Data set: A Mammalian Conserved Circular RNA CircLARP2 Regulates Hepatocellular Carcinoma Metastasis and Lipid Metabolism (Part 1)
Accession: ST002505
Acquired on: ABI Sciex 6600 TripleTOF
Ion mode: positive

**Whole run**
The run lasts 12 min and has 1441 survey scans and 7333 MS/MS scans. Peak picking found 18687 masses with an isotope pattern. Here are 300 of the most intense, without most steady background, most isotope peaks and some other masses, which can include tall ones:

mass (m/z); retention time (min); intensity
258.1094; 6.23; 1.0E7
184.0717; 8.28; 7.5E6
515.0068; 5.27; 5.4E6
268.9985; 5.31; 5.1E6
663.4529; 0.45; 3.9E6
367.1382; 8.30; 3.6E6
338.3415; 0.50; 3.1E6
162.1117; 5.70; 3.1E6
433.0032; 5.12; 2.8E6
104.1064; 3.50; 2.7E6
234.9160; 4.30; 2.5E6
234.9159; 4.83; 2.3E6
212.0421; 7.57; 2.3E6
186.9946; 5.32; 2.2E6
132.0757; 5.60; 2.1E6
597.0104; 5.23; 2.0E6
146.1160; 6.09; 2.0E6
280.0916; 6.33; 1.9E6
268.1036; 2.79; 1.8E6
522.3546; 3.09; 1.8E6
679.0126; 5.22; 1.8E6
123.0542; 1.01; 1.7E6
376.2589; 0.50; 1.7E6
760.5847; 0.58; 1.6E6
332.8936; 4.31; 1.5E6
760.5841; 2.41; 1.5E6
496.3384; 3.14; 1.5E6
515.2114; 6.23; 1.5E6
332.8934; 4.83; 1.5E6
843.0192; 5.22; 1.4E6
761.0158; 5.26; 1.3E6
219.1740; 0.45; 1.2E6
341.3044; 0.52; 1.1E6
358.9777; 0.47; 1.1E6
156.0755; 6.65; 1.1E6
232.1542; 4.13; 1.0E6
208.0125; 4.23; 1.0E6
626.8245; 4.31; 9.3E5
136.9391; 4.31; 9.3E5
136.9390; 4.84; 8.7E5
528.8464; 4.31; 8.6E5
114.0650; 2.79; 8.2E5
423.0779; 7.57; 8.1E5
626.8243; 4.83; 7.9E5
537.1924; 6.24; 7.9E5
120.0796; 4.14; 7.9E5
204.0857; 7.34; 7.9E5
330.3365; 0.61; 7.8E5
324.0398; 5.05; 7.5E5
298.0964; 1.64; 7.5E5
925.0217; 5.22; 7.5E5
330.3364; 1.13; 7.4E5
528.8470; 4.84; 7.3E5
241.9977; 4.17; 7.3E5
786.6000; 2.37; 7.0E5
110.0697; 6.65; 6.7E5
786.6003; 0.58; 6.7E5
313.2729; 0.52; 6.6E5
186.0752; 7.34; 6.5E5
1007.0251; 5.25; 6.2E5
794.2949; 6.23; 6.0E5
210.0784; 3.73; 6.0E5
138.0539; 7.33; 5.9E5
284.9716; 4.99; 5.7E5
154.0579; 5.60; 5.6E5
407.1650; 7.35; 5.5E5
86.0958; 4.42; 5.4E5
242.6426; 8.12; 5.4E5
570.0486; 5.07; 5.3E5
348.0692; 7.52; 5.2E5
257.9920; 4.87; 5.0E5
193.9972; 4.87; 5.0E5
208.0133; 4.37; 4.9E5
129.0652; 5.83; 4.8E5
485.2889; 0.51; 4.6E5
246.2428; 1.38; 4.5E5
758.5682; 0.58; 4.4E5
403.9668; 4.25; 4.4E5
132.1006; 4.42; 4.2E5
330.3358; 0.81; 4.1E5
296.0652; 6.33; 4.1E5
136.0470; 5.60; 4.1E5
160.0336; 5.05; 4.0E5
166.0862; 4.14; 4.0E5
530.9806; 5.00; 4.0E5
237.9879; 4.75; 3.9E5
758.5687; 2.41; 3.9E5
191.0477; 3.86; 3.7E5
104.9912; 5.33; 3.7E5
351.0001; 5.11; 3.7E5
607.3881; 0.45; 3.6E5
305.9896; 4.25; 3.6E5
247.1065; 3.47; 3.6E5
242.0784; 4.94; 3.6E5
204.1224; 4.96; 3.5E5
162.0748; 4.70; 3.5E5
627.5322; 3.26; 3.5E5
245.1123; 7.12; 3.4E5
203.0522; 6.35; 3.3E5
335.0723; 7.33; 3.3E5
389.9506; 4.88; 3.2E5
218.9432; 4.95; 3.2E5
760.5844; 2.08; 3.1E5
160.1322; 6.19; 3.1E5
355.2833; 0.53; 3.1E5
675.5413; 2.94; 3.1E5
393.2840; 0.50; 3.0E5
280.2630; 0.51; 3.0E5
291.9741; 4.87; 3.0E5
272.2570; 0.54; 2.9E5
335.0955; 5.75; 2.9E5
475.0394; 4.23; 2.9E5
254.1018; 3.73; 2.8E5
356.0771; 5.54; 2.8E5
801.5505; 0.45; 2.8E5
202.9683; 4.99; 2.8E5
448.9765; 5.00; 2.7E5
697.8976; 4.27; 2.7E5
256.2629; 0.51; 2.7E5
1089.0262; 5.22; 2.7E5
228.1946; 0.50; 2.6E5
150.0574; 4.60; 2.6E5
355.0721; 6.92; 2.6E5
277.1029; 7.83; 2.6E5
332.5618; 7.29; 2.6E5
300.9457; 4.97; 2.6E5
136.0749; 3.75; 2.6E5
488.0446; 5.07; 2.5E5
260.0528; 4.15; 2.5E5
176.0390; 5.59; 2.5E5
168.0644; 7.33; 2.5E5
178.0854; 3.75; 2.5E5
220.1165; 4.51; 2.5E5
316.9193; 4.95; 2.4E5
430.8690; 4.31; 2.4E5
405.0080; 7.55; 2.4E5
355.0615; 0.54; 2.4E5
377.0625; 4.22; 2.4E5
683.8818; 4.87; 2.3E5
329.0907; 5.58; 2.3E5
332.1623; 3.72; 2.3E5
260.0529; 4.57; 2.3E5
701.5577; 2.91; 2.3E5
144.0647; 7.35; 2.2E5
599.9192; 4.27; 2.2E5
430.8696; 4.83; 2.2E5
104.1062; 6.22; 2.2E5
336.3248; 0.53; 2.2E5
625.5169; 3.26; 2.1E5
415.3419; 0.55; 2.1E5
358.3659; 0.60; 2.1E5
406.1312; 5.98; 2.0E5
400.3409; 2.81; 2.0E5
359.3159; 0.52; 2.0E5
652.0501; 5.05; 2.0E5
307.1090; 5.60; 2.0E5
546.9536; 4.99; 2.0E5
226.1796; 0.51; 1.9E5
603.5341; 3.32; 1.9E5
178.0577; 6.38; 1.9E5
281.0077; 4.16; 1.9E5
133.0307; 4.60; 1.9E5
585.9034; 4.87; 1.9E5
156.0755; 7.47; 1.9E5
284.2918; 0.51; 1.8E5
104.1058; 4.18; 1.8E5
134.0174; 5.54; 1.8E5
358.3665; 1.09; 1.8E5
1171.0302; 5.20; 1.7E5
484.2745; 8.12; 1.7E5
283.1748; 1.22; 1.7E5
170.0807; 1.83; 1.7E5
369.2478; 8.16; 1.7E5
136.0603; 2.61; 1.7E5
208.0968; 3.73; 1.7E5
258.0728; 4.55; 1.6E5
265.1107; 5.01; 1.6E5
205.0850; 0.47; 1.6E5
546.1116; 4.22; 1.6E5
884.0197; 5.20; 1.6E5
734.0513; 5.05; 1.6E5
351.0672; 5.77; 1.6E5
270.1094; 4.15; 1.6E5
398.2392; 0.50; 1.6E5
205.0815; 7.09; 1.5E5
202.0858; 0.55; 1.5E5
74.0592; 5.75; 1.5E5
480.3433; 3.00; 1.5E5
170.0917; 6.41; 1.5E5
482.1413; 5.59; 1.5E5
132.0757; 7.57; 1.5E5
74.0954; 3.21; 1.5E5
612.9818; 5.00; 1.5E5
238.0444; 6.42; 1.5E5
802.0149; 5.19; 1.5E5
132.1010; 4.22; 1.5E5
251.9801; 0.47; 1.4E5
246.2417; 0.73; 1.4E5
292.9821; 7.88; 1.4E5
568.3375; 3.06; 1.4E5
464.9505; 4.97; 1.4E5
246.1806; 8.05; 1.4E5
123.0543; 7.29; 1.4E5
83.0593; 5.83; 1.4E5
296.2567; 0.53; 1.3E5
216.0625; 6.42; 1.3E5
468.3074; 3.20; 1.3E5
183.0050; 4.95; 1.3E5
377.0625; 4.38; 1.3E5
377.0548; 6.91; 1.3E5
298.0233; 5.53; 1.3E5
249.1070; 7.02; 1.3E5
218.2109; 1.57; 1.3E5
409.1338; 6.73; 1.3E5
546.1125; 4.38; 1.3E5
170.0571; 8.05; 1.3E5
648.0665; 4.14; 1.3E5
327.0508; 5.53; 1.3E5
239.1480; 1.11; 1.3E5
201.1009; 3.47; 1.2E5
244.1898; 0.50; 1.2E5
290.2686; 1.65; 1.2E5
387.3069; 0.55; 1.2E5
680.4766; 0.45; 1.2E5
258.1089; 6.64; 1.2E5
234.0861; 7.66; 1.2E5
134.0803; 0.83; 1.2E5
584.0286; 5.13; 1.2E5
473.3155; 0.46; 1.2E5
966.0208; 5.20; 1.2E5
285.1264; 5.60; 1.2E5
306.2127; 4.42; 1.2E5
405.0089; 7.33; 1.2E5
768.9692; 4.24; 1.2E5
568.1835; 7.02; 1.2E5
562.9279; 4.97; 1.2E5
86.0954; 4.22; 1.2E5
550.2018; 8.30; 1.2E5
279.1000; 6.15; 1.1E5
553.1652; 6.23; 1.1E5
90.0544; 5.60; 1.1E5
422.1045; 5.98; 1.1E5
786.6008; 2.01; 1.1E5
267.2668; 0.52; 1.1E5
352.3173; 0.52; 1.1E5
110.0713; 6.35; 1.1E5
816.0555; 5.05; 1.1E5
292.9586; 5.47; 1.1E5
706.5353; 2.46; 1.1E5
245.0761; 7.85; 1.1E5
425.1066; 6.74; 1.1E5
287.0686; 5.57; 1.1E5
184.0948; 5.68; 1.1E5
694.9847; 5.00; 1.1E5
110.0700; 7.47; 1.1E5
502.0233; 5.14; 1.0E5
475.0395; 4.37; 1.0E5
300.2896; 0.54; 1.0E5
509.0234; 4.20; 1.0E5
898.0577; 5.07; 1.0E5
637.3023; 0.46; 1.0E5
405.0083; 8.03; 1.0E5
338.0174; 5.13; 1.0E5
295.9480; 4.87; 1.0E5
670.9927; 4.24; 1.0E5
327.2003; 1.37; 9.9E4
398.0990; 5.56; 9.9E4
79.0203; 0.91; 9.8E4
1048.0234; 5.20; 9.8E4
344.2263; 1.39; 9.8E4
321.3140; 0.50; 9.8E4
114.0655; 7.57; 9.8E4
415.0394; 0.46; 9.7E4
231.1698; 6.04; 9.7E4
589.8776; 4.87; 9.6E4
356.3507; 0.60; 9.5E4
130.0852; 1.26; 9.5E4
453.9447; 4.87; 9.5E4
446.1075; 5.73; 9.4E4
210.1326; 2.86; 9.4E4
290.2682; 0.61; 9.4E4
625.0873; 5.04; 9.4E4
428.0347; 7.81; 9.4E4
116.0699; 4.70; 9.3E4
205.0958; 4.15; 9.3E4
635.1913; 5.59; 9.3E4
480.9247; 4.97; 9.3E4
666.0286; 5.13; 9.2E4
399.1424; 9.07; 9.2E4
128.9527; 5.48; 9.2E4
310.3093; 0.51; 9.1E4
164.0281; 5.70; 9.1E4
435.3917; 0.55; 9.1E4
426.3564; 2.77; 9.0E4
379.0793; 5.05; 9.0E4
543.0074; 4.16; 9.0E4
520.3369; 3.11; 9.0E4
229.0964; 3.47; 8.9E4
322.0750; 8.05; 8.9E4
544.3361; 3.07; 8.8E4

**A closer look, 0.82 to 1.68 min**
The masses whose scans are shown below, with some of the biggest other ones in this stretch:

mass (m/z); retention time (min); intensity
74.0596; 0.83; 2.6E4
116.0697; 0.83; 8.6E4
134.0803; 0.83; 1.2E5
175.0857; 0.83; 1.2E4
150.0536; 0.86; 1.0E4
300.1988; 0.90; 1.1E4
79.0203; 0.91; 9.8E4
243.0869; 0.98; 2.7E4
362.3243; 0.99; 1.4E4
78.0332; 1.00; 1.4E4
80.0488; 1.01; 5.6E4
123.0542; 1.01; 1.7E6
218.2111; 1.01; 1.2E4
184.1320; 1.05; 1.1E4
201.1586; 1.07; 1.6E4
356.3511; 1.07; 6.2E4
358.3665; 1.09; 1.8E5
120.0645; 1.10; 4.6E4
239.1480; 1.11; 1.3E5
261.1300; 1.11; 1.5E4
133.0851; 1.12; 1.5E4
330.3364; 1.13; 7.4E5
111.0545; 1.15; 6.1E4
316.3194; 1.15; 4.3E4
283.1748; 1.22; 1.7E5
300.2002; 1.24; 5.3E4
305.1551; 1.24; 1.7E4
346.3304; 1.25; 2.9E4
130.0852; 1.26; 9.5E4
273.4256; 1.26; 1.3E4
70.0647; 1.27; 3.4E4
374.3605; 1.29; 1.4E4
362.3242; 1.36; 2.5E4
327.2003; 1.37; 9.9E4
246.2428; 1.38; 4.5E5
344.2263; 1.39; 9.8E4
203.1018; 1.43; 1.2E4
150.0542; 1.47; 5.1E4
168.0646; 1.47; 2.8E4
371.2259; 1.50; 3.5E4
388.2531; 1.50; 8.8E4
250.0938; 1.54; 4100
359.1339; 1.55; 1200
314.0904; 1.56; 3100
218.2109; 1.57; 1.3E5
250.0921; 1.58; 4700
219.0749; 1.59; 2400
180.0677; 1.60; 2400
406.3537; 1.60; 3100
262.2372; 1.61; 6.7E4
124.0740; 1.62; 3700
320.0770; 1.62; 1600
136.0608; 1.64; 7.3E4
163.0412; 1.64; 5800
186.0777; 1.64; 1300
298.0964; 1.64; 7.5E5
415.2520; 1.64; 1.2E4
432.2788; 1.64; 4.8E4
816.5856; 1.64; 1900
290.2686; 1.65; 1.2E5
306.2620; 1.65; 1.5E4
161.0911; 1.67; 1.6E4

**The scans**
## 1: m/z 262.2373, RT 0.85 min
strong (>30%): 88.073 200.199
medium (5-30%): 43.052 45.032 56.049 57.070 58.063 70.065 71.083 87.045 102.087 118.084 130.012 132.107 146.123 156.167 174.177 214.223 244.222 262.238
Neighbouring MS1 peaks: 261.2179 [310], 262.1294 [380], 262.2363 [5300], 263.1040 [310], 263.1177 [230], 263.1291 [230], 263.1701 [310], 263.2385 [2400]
Low-mass fragments fit 57.070 C4H9+, 56.049 C3H6N+, 45.032 C2H5O+.

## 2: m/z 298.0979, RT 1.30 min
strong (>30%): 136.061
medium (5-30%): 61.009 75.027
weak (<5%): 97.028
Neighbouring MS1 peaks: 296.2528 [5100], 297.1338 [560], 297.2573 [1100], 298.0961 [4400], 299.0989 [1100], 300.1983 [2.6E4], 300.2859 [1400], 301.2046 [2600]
Level 2: 5'-methylthioadenosine | C11H15N5O3S | [M+H]+ | CSCC1OC(n2cnc3c(N)ncnc32)C(O)C1O.
Fragment ions: 136.061 C5H6N5+ protonated adenine; 97.028 C5H5O2+; 75.027 C3H7S+

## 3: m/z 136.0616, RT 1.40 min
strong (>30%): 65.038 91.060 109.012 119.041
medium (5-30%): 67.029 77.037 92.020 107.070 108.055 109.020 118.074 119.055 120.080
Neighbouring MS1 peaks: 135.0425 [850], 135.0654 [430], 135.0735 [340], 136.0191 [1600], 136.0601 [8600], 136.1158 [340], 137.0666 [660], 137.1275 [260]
Comes out with scan 2, which has this ion among its fragments, so it may be a piece broken off in the ion source. From this scan alone: Ion formula C5H6N5+; adduct and structure open. A better scan would help confirm this. Much of the strong signal is not assigned to this ion.

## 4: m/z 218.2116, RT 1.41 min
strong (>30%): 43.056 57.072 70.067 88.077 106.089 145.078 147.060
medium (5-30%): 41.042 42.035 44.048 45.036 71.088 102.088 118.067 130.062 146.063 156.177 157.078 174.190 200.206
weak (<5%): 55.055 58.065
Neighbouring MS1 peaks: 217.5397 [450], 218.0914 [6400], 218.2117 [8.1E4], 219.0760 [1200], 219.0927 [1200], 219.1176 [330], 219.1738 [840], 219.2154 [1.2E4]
Low-mass fragments fit 44.048 C2H6N+.

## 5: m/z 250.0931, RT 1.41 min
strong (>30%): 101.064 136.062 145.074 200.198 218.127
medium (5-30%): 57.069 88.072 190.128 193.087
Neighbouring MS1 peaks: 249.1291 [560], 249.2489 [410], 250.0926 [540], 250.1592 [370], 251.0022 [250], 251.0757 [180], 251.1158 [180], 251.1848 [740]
Ion formula C10H12N5O3+; adduct and structure open. A better scan would help confirm this. Much of the strong signal is not assigned to this ion. The spectrum may be mixed.

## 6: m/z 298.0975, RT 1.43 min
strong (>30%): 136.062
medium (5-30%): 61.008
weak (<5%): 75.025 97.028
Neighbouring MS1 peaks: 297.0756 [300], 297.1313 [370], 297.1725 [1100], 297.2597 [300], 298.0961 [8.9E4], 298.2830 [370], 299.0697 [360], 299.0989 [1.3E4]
5'-methylthioadenosine, C11H15N5O3S, [M+H]+, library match (level 2). SMILES CSCC1OC(n2cnc3c(N)ncnc32)C(O)C1O.
Fragment ions: 136.062 C5H6N5+ protonated adenine; 97.028 C5H5O2+

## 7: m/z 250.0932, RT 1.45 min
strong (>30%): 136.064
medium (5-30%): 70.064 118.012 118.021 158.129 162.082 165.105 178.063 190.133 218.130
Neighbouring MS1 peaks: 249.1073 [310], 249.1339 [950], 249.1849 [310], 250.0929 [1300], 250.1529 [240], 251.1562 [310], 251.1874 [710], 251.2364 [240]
Likely formula C10H11N5O3 ([M+H]+, ion C10H12N5O3+). A better scan would help confirm this. (p = 0.79).
Fragment ions: 70.064 C4H8N+
Possible structures for C10H11N5O3 [M+H]+ (probability): Nc1ncnc2c1ncn2C1OC(CO)C=C1O, p=0.09; Nc1ncnc2c1ncn2C1C=C(O)C(CO)O1 (in silico), p=0.05; Nc1ncnc2c1ncn2C1OC(CO)C2OC21, p=0.03; not listed, p=0.83

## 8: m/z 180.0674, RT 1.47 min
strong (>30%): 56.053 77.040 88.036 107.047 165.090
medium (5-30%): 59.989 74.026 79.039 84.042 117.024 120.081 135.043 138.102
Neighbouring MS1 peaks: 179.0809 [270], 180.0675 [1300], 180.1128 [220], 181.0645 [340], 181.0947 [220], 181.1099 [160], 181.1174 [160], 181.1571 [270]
Ion formula C6H14NO3S+; adduct and structure open. A better scan would help confirm this. Much of the strong signal is not assigned to this ion.

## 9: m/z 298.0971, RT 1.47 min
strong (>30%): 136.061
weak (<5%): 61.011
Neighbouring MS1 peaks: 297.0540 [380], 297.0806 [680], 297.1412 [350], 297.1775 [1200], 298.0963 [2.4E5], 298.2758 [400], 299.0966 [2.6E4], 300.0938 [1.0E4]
[M+H]+ of C11H15N5O3S, probably 5'-methylthioadenosine, CSCC1OC(n2cnc3c(N)ncnc32)C(O)C1O. (p = 0.79). Likely class: 5'-deoxyribonucleosides.
Fragment ions: 136.061 C5H6N5+ protonated adenine; 61.011 C2H5S+
Possible structures for C11H15N5O3S [M+H]+ (probability): 5'-methylthioadenosine, CSCC1OC(n2cnc3c(N)ncnc32)C(O)C1O, p=0.79; not listed, p=0.21

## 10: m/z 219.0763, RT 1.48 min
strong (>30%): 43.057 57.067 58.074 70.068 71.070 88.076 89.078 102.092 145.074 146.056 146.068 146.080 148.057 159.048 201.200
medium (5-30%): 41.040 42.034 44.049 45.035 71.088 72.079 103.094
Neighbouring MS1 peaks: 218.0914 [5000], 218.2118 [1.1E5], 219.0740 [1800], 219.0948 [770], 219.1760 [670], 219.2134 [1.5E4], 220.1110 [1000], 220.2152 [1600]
Best ion formula, uncertain: C11H11N2O3+. The call may need more than this one scan. Much of the strong signal is not assigned to this ion. The spectrum may be mixed.

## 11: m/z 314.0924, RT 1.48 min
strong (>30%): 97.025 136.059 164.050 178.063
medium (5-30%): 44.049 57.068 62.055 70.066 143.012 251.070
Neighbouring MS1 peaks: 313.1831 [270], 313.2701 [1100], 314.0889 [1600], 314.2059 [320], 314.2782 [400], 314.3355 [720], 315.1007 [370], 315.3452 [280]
[M+H]+ of C11H15N5O4S; a weak lead is 5'-Deoxy-5'-(methylsulfinyl)adenosine, C[S+]([O-])CC1OC(n2cnc3c(N)ncnc32)C(O)C1O or something close to it. A better scan would help confirm this. (p = 0.63).
Fragment ions: 178.063 C5H12N3O2S+; 70.066 C4H8N+; 57.068 C4H9+; 44.049 C2H6N+

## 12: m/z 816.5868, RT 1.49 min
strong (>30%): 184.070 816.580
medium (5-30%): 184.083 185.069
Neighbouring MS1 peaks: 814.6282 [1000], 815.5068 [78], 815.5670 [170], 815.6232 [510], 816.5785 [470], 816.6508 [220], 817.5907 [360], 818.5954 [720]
Best ion formula, uncertain: C46H84NNaO7P+. This ion alone may not settle the call. (p = 0.73)

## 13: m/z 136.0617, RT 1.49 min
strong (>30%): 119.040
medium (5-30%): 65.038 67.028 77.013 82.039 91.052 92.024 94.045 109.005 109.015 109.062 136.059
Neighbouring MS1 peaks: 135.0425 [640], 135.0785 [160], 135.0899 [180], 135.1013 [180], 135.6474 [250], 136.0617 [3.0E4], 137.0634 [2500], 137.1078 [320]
Appears at about the same time as scan 2, whose fragments include this mass, so it may be a piece formed before the scan. Without that clue: Ion formula C5H6N5+; adduct and structure open. A better scan would help confirm this. Much of the strong signal is not assigned to this ion.

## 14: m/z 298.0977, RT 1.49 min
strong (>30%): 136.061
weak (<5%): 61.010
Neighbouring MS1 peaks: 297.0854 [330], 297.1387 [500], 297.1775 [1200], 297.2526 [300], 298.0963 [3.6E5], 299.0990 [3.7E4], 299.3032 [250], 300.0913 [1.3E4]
Putatively 5'-methylthioadenosine (C11H15N5O3S, [M+H]+): CSCC1OC(n2cnc3c(N)ncnc32)C(O)C1O.
Fragment ions: 136.061 C5H6N5+ protonated adenine; 61.010 C2H5S+

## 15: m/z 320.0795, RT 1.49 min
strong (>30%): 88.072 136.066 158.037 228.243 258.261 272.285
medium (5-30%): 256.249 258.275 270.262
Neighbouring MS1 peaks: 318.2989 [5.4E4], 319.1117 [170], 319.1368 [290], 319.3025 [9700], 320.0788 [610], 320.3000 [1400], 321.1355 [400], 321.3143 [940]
Elutes with scan 2, and together they fit one molecule, C11H15N5O3S, as [M+H]+ there and [M+Na]+ here. That would make the ion C11H15N5NaO3S+.

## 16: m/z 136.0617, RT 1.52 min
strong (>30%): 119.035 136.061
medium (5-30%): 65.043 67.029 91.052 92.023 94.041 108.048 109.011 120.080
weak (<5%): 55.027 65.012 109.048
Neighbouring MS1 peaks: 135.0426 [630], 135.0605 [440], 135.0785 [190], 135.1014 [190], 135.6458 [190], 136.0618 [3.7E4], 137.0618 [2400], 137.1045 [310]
This mass peaks at the same time as that of scan 2, whose fragments include this mass, so it may be a piece formed before the scan. From this scan alone: Ion formula C5H6N5+; adduct and structure open. (p = 0.96). Likely class: Imidazopyrimidines. A better scan would help confirm this.
Fragment ions: 136.061 precursor; 119.035 C5H3N4+ (NH3 lost); 94.041 C4H4N3+ (CH2N2 lost); 92.023 C4H2N3+ (CH4N2 lost); 67.029 C3H3N2+ (C2H3N3 lost)

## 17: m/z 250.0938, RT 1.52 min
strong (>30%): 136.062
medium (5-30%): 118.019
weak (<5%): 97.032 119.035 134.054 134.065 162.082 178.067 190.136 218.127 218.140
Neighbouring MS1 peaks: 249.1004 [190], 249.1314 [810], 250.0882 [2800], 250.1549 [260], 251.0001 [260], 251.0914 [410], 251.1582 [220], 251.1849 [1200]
Likely formula C10H11N5O3 ([M+H]+, ion C10H12N5O3+). A better scan would help confirm this. (p = 0.79).
Fragment ions: 136.062 C5H6N5+
Possible structures for C10H11N5O3 [M+H]+ (probability): Nc1ncnc2c1ncn2C1OC(CO)C=C1O, p=0.09; Nc1ncnc2c1ncn2C1C=C(O)C(CO)O1 (in silico), p=0.05; Nc1ncnc2c1ncn2C1OC(CO)C2OC21, p=0.03; not listed, p=0.83

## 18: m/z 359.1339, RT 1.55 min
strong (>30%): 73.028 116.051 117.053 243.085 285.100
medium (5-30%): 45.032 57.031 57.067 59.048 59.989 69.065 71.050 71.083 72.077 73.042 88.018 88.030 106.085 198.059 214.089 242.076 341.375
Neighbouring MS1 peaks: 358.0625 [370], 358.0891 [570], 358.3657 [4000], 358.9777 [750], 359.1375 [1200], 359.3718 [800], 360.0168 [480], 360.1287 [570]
Tentatively Riboflavin, Cc1cc2nc3c(=O)[nH]c(=O)nc-3n(CC(O)C(O)C(O)CO)c2cc1C (C17H20N4O6, [M+H-H2O]+). (p = 0.56) The spectrum may be mixed.
Fragment ions: 242.076 C9H12N3O5+; 116.051 C8H6N+; 73.028 C3H5O2+; 71.050 C4H7O+; 59.048 C3H7O+
Possible structures for C17H20N4O6 [M+H-H2O]+ (probability): Riboflavin, Cc1cc2nc3c(=O)[nH]c(=O)nc-3n(CC(O)C(O)C(O)CO)c2cc1C, p=0.56; not listed, p=0.44

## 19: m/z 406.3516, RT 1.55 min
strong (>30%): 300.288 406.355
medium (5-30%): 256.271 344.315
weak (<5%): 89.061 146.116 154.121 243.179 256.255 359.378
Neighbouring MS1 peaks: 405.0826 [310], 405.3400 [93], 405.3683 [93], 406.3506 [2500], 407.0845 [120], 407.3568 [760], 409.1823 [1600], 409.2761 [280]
Likely formula C22H47NO5 ([M+H]+, ion C22H48NO5+). A better scan would help confirm this. (p = 0.78).
Fragment ions: 406.355 precursor; 344.315 C20H42NO3+ (C2H6O2 lost); 300.288 C18H38NO2+
Possible structures for C22H47NO5 [M+H]+ (probability): CCCCCCCCCCCCN(CCOCCO)CCOCCOCCO, p=0.35; not listed, p=0.65

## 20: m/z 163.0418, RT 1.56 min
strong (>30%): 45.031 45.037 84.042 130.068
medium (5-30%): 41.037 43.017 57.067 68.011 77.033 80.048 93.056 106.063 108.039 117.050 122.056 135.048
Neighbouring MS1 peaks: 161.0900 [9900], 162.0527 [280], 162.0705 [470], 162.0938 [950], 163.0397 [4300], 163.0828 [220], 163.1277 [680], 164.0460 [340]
Ion formula C6H11O3S+; adduct and structure open. This ion alone may not settle the call. Much of the strong signal is not assigned to this ion.

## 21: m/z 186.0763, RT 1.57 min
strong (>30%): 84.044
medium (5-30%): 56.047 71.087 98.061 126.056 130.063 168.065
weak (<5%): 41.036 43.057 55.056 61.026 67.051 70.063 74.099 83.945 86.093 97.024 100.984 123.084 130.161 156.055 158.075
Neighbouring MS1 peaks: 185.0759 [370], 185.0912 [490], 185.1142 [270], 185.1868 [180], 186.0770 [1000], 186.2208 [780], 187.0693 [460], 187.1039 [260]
Best ion formula, uncertain: C8H12NO4+. (p = 0.88) The spectrum may be mixed.
Fragment ions: 168.065 C8H10NO3+ (H2O lost); 98.061 C5H8NO+ (C3H4O3 lost); 84.044 C4H6NO+; 71.087 C5H11+

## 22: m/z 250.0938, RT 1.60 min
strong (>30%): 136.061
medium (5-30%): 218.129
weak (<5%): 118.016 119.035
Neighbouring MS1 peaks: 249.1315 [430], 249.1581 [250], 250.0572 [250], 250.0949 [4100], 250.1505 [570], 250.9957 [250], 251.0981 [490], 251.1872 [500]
Likely formula C10H11N5O3 ([M+H]+, ion C10H12N5O3+). (p = 0.83).
Fragment ions: 136.061 C5H6N5+
Possible structures for C10H11N5O3 [M+H]+ (probability): Nc1ncnc2c1ncn2C1OC(CO)C=C1O, p=0.10; Nc1ncnc2c1ncn2C1C=C(O)C(CO)O1 (in silico), p=0.06; Nc1ncnc2c1ncn2C1OC(CO)C2OC21, p=0.03; not listed, p=0.81

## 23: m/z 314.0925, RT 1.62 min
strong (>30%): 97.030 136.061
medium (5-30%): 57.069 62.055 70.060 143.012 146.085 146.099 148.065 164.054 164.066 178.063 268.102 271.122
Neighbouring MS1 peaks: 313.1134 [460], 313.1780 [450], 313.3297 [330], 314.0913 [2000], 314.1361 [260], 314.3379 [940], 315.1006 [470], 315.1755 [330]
Tentatively 5'-Deoxy-5'-(methylsulfinyl)adenosine, C[S+]([O-])CC1OC(n2cnc3c(N)ncnc32)C(O)C1O (C11H15N5O4S, [M+H]+). (p = 0.68) The spectrum may be mixed.
Fragment ions: 268.102 C10H14N5O4+ (CH2S lost); 178.063 C5H12N3O2S+; 164.066 C4H10N3O4+; 97.030 C5H5O2+; 57.069 C4H9+
Possible structures for C11H15N5O4S [M+H]+ (probability): 5'-Deoxy-5'-(methylsulfinyl)adenosine, C[S+]([O-])CC1OC(n2cnc3c(N)ncnc32)C(O)C1O, p=0.68; not listed, p=0.32

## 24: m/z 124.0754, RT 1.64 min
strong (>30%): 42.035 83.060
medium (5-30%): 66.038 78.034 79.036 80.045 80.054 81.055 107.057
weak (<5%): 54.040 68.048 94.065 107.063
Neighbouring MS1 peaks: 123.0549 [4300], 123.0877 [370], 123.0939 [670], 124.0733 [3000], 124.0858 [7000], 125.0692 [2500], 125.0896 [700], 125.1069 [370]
Best ion formula, uncertain: C7H10NO+. The call may need more than this one scan. The spectrum may be mixed.

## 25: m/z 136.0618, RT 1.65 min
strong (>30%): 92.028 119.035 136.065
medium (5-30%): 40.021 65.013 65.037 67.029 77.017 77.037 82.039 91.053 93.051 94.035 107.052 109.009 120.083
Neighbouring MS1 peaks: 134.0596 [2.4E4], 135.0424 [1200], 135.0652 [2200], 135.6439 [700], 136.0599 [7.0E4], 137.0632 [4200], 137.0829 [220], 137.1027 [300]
This mass peaks at the same time as that of scan 2, which has this ion among its fragments, so it may be a piece formed before the scan. Without that clue: Ion formula C5H6N5+; adduct and structure open. (p = 0.91). Likely class: Imidazopyrimidines. A better scan would help confirm this.
Fragment ions: 119.035 C5H3N4+ (NH3 lost); 82.039 C3H4N3+ (C2H2N2 lost); 67.029 C3H3N2+ (C2H3N3 lost); 65.013 C3HN2+ (C2H5N3 lost)

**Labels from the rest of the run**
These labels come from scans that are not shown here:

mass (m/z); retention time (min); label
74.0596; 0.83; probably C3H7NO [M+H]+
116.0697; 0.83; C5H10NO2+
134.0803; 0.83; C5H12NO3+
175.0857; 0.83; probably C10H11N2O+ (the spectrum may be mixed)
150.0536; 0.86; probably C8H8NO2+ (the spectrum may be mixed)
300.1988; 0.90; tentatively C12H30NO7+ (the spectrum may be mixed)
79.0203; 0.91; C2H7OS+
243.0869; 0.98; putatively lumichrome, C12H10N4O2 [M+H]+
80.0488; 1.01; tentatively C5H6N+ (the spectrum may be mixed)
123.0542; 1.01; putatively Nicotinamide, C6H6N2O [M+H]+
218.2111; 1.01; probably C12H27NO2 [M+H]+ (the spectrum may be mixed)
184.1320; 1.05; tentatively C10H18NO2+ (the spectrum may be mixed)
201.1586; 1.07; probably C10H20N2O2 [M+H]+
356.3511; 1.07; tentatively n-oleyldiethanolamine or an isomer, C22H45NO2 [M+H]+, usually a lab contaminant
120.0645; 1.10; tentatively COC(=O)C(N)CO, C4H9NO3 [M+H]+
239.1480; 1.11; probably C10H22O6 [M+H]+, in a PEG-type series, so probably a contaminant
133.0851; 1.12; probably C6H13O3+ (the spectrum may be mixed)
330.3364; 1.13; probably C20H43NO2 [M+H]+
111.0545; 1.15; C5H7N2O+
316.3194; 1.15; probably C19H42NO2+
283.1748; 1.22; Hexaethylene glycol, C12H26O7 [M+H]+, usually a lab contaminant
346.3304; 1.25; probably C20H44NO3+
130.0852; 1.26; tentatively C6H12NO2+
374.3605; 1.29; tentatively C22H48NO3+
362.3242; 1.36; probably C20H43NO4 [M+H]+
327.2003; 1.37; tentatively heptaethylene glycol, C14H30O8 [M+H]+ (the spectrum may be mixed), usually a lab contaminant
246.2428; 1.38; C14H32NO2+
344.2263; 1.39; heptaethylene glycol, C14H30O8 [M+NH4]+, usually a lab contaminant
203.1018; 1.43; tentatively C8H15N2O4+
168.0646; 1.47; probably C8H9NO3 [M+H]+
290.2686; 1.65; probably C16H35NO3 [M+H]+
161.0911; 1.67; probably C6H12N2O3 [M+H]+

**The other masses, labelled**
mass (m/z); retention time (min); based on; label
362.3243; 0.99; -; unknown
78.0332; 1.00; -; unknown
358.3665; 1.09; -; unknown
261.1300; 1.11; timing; probably [M+Na]+ of the molecule that gives 239.1480 (C10H22O6), in a PEG-type series, so probably a contaminant
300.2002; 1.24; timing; probably [M+NH4]+ of the molecule that gives 283.1748 (Hexaethylene glycol), usually a lab contaminant
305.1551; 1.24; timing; probably [M+Na]+ of the molecule that gives 283.1748 (Hexaethylene glycol), usually a lab contaminant
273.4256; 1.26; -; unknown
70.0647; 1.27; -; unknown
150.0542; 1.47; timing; probably [M+H-H2O]+ of the molecule that gives 168.0646 (C8H9NO3)
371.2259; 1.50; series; likely a PEG-type polymer or detergent, one of a series with steps of C2H4O
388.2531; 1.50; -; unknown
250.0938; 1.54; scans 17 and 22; probably C10H11N5O3 [M+H]+
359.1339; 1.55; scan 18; tentatively Riboflavin, C17H20N4O6 [M+H-H2O]+ (the spectrum may be mixed)
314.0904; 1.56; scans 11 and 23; tentatively 5'-Deoxy-5'-(methylsulfinyl)adenosine or an isomer, C11H15N5O4S [M+H]+
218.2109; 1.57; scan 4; unknown
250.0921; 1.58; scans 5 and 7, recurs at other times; probably C10H11N5O3 [M+H]+ (perhaps background, or a peak's tail)
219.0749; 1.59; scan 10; tentatively C11H11N2O3+ (the spectrum may be mixed)
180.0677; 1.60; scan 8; probably C6H14NO3S+ (the spectrum may be mixed)
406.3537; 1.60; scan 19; probably C22H47NO5 [M+H]+
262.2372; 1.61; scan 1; unknown
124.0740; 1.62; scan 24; tentatively C7H10NO+ (the spectrum may be mixed)
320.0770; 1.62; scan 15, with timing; probably [M+Na]+ of the molecule that gives 298.0964 (putatively 5'-methylthioadenosine)
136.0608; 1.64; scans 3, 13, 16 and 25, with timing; C5H6N5+, probably an in-source fragment of the molecule that gives 298.0964 (putatively 5'-methylthioadenosine)
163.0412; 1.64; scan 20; probably C6H11O3S+ (the spectrum may be mixed)
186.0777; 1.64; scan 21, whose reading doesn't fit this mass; unknown
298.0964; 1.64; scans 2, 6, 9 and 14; putatively 5'-methylthioadenosine, C11H15N5O3S [M+H]+
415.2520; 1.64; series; likely a PEG-type polymer or detergent, one of a series with steps of C2H4O
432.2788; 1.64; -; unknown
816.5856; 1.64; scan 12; tentatively C46H84NNaO7P+
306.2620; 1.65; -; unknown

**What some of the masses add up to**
- At 1.11 min, 2 masses probably come from one molecule, C10H22O6, in a PEG-type series, so probably a contaminant: 239.1480 [M+H]+ and 261.1300 [M+Na]+.
- At 1.22 min, 3 masses probably come from one molecule, Hexaethylene glycol (C12H26O7), usually a lab contaminant: 283.1748 [M+H]+, 305.1551 [M+Na]+ and 300.2002 [M+NH4]+.
- At 1.47 min, 2 masses probably come from one molecule, C8H9NO3: 168.0646 [M+H]+ and 150.0542 [M+H-H2O]+.
- At 1.64 min, 3 masses probably come from one molecule, putatively 5'-methylthioadenosine (C11H15N5O3S): 298.0964 [M+H]+, 320.0770 [M+Na]+ and 136.0608 fragment.